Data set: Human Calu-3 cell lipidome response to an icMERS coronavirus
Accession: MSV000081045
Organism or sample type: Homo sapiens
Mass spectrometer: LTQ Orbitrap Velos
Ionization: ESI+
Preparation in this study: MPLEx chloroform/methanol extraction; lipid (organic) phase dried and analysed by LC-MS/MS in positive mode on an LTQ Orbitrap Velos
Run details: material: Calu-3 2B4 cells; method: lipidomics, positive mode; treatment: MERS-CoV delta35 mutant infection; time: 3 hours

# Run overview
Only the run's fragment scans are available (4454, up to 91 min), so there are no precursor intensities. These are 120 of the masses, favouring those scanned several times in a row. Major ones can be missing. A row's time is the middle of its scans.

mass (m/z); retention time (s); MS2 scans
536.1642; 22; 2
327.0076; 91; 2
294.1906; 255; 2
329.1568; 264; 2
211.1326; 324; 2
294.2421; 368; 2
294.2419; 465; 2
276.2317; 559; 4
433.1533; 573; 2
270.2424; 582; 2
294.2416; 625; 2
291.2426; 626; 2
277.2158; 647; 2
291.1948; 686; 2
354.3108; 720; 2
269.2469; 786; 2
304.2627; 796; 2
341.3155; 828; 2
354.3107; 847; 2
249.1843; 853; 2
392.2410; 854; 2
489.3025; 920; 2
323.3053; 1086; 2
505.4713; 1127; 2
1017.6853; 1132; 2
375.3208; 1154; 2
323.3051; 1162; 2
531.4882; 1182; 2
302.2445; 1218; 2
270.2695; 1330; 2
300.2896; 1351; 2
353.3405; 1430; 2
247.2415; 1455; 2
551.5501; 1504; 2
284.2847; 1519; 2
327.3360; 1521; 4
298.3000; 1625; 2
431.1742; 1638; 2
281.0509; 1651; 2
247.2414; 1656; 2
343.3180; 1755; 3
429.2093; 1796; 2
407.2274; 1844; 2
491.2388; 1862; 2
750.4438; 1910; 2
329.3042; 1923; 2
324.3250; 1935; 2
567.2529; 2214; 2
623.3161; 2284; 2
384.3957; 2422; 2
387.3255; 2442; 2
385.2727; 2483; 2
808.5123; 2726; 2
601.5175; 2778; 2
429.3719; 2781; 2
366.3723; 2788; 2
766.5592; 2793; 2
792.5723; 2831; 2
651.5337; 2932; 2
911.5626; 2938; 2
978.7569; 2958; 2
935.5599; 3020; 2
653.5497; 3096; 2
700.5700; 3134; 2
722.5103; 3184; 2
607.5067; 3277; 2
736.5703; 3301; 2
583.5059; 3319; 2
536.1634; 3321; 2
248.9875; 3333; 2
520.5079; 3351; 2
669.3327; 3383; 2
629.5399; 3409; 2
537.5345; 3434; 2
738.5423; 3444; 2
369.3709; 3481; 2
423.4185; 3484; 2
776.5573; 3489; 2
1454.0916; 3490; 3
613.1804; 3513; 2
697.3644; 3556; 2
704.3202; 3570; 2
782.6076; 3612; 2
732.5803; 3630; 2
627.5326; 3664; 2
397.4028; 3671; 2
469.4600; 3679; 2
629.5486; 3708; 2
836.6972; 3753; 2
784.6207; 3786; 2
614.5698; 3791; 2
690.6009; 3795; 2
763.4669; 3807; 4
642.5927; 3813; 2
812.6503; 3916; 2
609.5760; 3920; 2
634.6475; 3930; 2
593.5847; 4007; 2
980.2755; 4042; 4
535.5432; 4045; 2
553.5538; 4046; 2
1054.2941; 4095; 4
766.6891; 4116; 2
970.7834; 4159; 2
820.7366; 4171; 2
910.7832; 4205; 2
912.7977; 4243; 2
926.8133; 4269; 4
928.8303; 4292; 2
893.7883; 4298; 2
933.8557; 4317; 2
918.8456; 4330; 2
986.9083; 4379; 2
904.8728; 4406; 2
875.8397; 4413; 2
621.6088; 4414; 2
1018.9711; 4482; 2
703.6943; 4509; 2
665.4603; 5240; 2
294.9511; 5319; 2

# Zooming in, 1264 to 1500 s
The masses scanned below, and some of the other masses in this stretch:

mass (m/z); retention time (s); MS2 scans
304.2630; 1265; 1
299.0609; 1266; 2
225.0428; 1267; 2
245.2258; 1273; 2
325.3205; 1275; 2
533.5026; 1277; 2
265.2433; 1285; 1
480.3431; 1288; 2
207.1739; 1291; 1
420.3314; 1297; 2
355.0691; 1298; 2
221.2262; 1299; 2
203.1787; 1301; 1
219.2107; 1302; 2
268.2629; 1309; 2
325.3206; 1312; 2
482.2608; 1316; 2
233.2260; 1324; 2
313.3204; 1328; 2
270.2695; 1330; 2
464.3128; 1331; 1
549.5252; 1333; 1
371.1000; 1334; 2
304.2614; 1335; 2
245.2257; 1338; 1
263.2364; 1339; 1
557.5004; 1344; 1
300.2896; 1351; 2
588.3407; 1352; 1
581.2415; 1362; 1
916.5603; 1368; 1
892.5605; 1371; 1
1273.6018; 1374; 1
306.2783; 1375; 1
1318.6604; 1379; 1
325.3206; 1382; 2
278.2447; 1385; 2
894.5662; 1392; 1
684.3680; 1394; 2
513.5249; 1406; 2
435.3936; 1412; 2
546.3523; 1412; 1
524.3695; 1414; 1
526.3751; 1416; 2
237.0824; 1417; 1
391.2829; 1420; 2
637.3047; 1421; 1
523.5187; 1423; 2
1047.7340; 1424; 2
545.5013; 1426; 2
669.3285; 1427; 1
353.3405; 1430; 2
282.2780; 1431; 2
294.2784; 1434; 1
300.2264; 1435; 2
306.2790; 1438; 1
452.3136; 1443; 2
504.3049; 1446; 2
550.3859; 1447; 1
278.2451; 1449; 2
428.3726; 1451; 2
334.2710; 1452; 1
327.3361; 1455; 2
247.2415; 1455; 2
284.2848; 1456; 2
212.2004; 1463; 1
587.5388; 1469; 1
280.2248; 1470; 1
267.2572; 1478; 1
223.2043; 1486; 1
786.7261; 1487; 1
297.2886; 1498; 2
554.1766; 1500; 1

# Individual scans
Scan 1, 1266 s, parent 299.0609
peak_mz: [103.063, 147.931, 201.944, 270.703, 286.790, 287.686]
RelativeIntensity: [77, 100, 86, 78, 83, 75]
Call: Best ion formula, uncertain: C12H16N2O3PS+.

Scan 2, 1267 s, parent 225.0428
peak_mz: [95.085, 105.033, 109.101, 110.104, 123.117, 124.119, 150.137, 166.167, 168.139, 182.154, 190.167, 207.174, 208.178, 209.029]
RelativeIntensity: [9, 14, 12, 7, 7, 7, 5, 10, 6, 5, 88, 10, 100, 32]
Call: No confident formula. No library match.

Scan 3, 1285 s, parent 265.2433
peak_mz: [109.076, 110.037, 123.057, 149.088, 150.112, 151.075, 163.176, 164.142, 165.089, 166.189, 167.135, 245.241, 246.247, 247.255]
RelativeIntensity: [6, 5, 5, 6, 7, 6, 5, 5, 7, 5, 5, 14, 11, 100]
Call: No confident formula. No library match.

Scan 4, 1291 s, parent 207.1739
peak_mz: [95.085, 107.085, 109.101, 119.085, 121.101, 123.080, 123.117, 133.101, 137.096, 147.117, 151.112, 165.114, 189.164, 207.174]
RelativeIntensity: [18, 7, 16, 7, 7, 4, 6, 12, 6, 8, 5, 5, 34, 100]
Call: Likely formula C14H22O ([M+H]+, ion C14H23O+). (p = 0.87).
Peak formulas, by exact mass: 207.174 C14H23O+ (precursor); 189.164 C14H21+ (H2O lost); 151.112 C10H15O+ (C4H8 lost); 147.117 C11H15+ (C3H8O lost); 137.096 C9H13O+ (C5H10 lost); 133.101 C10H13+ (C4H10O lost); 123.117 C9H15+ (C5H8O lost); 123.080 C8H11O+ (C6H12 lost); 121.101 C9H13+ (C5H10O lost); 119.085 C9H11+ (C5H12O lost); 109.101 C8H13+ (C6H10O lost); 107.085 C8H11+ (C6H12O lost); 95.085 C7H11+ (C7H12O lost)

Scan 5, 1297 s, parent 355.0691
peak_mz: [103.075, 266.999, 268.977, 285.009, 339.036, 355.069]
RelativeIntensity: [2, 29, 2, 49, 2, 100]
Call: Likely siloxane background ion. (p = 0.95)

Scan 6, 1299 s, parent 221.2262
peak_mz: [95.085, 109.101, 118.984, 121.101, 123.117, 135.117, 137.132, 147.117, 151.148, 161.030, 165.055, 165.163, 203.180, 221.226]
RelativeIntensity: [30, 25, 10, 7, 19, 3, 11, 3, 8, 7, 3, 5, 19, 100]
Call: The ion is C16H29+. This scan alone may not settle the call. (p = 0.95).
Peak formulas, by exact mass: 221.226 C16H29+ (precursor); 165.163 C12H21+ (C4H8 lost); 151.148 C11H19+ (C5H10 lost); 137.132 C10H17+ (C6H12 lost); 135.117 C10H15+ (C6H14 lost); 123.117 C9H15+ (C7H14 lost); 121.101 C9H13+ (C7H16 lost); 109.101 C8H13+ (C8H16 lost); 95.085 C7H11+ (C9H18 lost)

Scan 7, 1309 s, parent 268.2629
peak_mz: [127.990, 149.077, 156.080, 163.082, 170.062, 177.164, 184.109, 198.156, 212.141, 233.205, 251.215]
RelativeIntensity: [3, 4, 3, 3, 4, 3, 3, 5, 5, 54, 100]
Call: Best ion formula, uncertain: C17H34NO+. Much of the strong signal is not assigned to this ion.

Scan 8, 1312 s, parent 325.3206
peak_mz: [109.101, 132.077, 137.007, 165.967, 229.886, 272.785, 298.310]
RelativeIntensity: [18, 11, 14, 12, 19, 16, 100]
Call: Best ion formula, uncertain: C20H41N2O+. (p = 0.77).
Peak formulas, by exact mass: 298.310 C19H40NO+ (HCN lost); 109.101 C8H13+

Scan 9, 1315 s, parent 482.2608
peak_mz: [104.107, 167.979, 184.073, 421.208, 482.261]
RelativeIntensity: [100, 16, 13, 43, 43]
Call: Fragments with one fitting formula: 104.107 C5H14NO+. Formula candidates: C25H37N3NaO5+ 0.09. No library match.

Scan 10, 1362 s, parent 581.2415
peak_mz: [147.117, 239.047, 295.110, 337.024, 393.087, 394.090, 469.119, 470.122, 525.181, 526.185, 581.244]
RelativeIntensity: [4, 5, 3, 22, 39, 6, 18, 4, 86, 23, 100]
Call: The ion is best explained as C28H31F2N8O4+.
Peak formulas, by exact mass: 581.244 C28H31F2N8O4+ (precursor); 525.181 C24H23F2N8O4+ (C4H8 lost); 469.119 C20H15F2N8O4+ (C8H16 lost); 393.087 C14H11F2N8O4+ (C14H20 lost)

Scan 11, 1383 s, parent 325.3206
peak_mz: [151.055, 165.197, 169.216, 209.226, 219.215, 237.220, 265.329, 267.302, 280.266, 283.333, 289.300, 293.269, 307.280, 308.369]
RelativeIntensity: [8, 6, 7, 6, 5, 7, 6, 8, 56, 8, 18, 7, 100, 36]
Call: Best ion formula, uncertain: C20H41N2O+. This scan alone may not settle the call.

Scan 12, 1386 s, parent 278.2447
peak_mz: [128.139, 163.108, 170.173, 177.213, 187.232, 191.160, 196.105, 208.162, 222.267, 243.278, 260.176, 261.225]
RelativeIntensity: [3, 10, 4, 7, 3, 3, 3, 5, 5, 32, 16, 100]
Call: Best ion formula, uncertain: C16H33NNaO+. This ion alone may not settle the call. Much of the strong signal is not assigned to this ion.

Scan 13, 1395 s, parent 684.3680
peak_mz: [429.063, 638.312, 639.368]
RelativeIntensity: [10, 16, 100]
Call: Likely siloxane background ion. This scan alone may not settle the call. (p = 0.93)

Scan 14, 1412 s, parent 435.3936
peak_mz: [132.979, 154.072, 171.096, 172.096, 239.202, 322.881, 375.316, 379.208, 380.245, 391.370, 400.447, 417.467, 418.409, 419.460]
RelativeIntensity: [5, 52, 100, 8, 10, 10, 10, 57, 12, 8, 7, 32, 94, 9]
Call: The ion is C27H51N2O2+. This scan alone may not settle the call. Much of the strong signal is not assigned to this ion.

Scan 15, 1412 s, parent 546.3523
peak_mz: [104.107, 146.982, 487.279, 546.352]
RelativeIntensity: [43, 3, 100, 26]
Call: Probably LPC 18:0, C26H54NO7P, as [M+Na]+. (p = 0.70).
Peak formulas, by exact mass: 546.352 C26H54NNaO7P+ (precursor); 487.279 C23H45NaO7P+ (C3H9N lost); 104.107 C5H14NO+

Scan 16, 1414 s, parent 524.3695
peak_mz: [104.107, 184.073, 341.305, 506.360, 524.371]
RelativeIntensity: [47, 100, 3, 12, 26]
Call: Elutes with scan 15, and the two masses fit one molecule, C26H54NO7P, as [M+Na]+ there and [M+H]+ here. [M+H]+ of LPC 18:0, C26H54NO7P (rule-based lipid annotation). Branching and the place of the chain on the backbone are not determined.
Peak formulas, by exact mass: 524.371 C26H55NO7P+ (precursor); 506.360 C26H53NO6P+ (H2O lost); 184.073 C5H15NO4P+; 104.107 C5H14NO+

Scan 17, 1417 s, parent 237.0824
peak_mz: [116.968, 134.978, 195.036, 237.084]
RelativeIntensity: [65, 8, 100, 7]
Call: Likely inorganic or metal-containing ion. (p = 0.93)

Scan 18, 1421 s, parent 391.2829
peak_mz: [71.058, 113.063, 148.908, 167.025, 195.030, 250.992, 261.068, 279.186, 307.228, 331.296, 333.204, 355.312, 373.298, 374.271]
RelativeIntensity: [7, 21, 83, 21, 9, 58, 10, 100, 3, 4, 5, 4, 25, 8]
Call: Best ion formula, uncertain: C24H39O4+. Much of the strong signal is not assigned to this ion.

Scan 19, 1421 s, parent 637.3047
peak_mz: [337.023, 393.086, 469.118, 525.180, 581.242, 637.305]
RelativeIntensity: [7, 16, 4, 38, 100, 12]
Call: Mass differences fit C4H8 to 581.242. Formula candidates: C29H49O15+ 0.90. The first would be C29H48O15 as [M+H]+. Assuming C29H49O15+: fragment formulas: 581.242 C25H41O15+, 525.180 C21H33O15+, 469.118 C17H25O15+, 393.086 C11H21O15+. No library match.

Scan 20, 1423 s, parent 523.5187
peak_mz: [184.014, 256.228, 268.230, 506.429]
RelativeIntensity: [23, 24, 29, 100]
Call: Best ion formula, uncertain: C33H67N2O2+. This scan alone may not settle the call. Much of the strong signal is not assigned to this ion.

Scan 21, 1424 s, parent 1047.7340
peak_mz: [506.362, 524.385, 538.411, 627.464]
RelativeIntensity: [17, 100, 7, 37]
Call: The ion is C52H109N2O14P2+. This scan alone may not settle the call. Much of the strong signal is not assigned to this ion.

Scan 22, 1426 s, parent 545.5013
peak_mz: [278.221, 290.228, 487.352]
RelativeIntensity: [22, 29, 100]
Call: Best ion formula, uncertain: C33H66N2NaO2+. This ion alone may not settle the call. Much of the strong signal is not assigned to this ion.

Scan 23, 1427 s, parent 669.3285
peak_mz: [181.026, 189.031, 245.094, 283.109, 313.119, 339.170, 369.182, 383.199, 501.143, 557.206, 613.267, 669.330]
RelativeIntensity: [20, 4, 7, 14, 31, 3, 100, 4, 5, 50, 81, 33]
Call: Mass differences fit C4H8 to 613.267. Formula candidates: C41H46N2NaO5+ 0.60. The first would be C41H46N2O5 as [M+Na]+. Assuming C41H46N2NaO5+: fragments: 613.267 C37H38N2NaO5+, 557.206 C33H30N2NaO5+, 501.143 C29H22N2NaO5+, 369.182 C24H26NaO2+, 313.119 C20H18NaO2+, 283.109 C19H16NaO+, 245.094 C16H14NaO+, 181.026 C10H6NaO2+. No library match.

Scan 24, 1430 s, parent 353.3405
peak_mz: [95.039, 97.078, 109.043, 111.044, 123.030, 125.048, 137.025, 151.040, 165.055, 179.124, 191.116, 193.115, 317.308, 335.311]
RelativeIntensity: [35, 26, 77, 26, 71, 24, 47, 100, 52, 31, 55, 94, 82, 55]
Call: The ion is C23H45O2+. This scan alone may not settle the call. Much of the strong signal is not assigned to this ion.

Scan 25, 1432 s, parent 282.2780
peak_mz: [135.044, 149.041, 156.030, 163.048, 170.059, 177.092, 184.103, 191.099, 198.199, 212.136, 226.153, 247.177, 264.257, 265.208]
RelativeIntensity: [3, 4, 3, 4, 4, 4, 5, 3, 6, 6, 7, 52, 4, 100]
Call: The ion is C18H36NO+. This scan alone may not settle the call. Much of the strong signal is not assigned to this ion.

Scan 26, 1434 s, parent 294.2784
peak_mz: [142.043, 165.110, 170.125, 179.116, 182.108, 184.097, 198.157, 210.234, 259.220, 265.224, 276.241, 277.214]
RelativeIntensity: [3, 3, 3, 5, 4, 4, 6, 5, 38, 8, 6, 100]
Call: Best ion formula, uncertain: C19H36NO+. This scan alone may not settle the call. Much of the strong signal is not assigned to this ion.

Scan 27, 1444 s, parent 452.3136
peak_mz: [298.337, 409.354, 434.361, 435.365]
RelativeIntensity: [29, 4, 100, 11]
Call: The ion is C22H47NO6P+. This scan alone may not settle the call. Much of the strong signal is not assigned to this ion.

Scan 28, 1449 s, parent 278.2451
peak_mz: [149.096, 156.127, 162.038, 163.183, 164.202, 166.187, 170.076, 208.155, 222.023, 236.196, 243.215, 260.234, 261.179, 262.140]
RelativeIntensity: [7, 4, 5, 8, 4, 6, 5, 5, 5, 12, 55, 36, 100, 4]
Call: Best ion formula, uncertain: C16H33NNaO+. This ion alone may not settle the call.

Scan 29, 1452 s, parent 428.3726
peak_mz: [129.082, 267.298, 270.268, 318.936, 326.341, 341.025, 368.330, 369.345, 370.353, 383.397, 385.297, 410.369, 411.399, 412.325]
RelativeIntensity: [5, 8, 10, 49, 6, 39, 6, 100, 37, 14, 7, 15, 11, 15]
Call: Best ion formula, uncertain: C25H50NO4+. Much of the strong signal is not assigned to this ion.

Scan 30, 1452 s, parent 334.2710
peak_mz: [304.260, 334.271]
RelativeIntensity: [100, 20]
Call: Best ion formula, uncertain: C19H37NNaO2+. (p = 0.50).
Peak formulas, by exact mass: 334.271 C19H37NNaO2+ (precursor); 304.260 C18H35NNaO+ (CH2O lost)

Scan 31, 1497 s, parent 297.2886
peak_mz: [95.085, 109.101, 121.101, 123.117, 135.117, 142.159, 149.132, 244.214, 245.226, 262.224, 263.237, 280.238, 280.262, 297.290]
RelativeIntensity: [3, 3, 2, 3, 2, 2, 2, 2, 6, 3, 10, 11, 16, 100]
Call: Likely formula C18H36N2O ([M+H]+, ion C18H37N2O+). (p = 0.78).
Chance of each structure for C18H36N2O [M+H]+: 18-aminooctadec-9-enamide, NCCCCCCCCC=CCCCCCCCC(N)=O: 0.28; other: 0.72
Peak formulas, by exact mass: 297.290 C18H37N2O+ (precursor); 280.262 C18H34NO+ (NH3 lost); 149.132 C11H17+; 142.159 C9H20N+ (C9H17NO lost); 135.117 C10H15+; 123.117 C9H15+ (C9H22N2O lost); 121.101 C9H13+; 109.101 C8H13+ (C10H24N2O lost); 95.085 C7H11+

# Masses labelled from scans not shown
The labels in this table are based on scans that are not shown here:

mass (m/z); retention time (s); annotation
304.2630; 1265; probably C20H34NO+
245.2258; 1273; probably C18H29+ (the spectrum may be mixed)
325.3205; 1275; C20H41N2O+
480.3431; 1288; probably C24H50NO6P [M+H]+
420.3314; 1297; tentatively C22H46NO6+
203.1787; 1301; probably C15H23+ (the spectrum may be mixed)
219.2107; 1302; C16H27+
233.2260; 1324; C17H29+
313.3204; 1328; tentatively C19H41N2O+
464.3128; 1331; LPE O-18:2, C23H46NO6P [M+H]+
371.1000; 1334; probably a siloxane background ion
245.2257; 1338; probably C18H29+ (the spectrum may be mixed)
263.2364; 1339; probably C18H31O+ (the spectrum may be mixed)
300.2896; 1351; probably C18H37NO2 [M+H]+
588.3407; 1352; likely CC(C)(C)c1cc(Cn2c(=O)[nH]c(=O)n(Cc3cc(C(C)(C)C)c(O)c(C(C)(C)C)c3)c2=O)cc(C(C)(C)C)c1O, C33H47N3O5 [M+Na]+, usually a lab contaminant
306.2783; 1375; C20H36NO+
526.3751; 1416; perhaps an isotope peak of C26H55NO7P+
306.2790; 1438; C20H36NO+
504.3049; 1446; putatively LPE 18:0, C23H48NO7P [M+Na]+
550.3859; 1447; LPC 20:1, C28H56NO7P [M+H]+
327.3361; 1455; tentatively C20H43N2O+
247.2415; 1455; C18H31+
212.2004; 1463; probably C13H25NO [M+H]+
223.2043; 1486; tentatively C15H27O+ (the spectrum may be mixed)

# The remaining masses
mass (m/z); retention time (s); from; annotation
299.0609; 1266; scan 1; tentatively C12H16N2O3PS+
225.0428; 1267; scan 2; unknown
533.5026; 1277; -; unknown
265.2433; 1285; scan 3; unknown
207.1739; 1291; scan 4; probably C14H22O [M+H]+
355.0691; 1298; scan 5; probably a siloxane background ion
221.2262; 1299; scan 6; probably C16H29+
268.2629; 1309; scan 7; tentatively C17H34NO+ (the spectrum may be mixed)
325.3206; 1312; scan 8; tentatively C20H41N2O+
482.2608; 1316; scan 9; unknown
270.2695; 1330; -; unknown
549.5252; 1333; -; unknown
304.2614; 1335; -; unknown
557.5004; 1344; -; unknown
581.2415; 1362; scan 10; C28H31F2N8O4+
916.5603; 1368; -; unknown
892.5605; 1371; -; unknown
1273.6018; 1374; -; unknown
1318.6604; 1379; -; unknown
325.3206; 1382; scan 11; tentatively C20H41N2O+
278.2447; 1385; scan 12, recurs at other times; tentatively C16H33NNaO+ (the spectrum may be mixed) (perhaps background, or a peak's tail)
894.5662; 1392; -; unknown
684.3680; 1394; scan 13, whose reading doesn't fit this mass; unknown
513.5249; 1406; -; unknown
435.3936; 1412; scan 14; probably C27H51N2O2+ (the spectrum may be mixed)
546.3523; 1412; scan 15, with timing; probably [M+Na]+ of the molecule that gives 524.3695 (LPC 18:0)
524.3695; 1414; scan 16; LPC 18:0, C26H54NO7P [M+H]+
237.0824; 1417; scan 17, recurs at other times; probably an inorganic or metal-containing ion (perhaps background, or a peak's tail)
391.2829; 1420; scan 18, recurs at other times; tentatively C24H39O4+ (the spectrum may be mixed) (perhaps background, or a peak's tail)
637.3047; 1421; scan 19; unknown
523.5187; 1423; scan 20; tentatively C33H67N2O2+ (the spectrum may be mixed)
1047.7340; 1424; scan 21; probably C52H109N2O14P2+ (the spectrum may be mixed)
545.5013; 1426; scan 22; tentatively C33H66N2NaO2+ (the spectrum may be mixed)
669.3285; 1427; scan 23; unknown
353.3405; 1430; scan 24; probably C23H45O2+ (the spectrum may be mixed)
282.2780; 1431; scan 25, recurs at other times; probably C18H36NO+ (the spectrum may be mixed) (perhaps background, or a peak's tail)
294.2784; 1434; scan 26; tentatively C19H36NO+ (the spectrum may be mixed)
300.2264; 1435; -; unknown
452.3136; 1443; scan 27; probably C22H47NO6P+ (the spectrum may be mixed)
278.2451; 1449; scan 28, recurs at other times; tentatively C16H33NNaO+ (perhaps background, or a peak's tail)
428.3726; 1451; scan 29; tentatively C25H50NO4+ (the spectrum may be mixed)
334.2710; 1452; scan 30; tentatively C19H37NNaO2+
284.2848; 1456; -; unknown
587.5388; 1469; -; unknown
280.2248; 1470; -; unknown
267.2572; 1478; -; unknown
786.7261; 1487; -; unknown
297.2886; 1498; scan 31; probably C18H36N2O [M+H]+
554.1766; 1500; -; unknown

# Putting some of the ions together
- At 1414 s, 2 masses probably come from one molecule, LPC 18:0 (C26H54NO7P): 524.3695 [M+H]+ and 546.3523 [M+Na]+.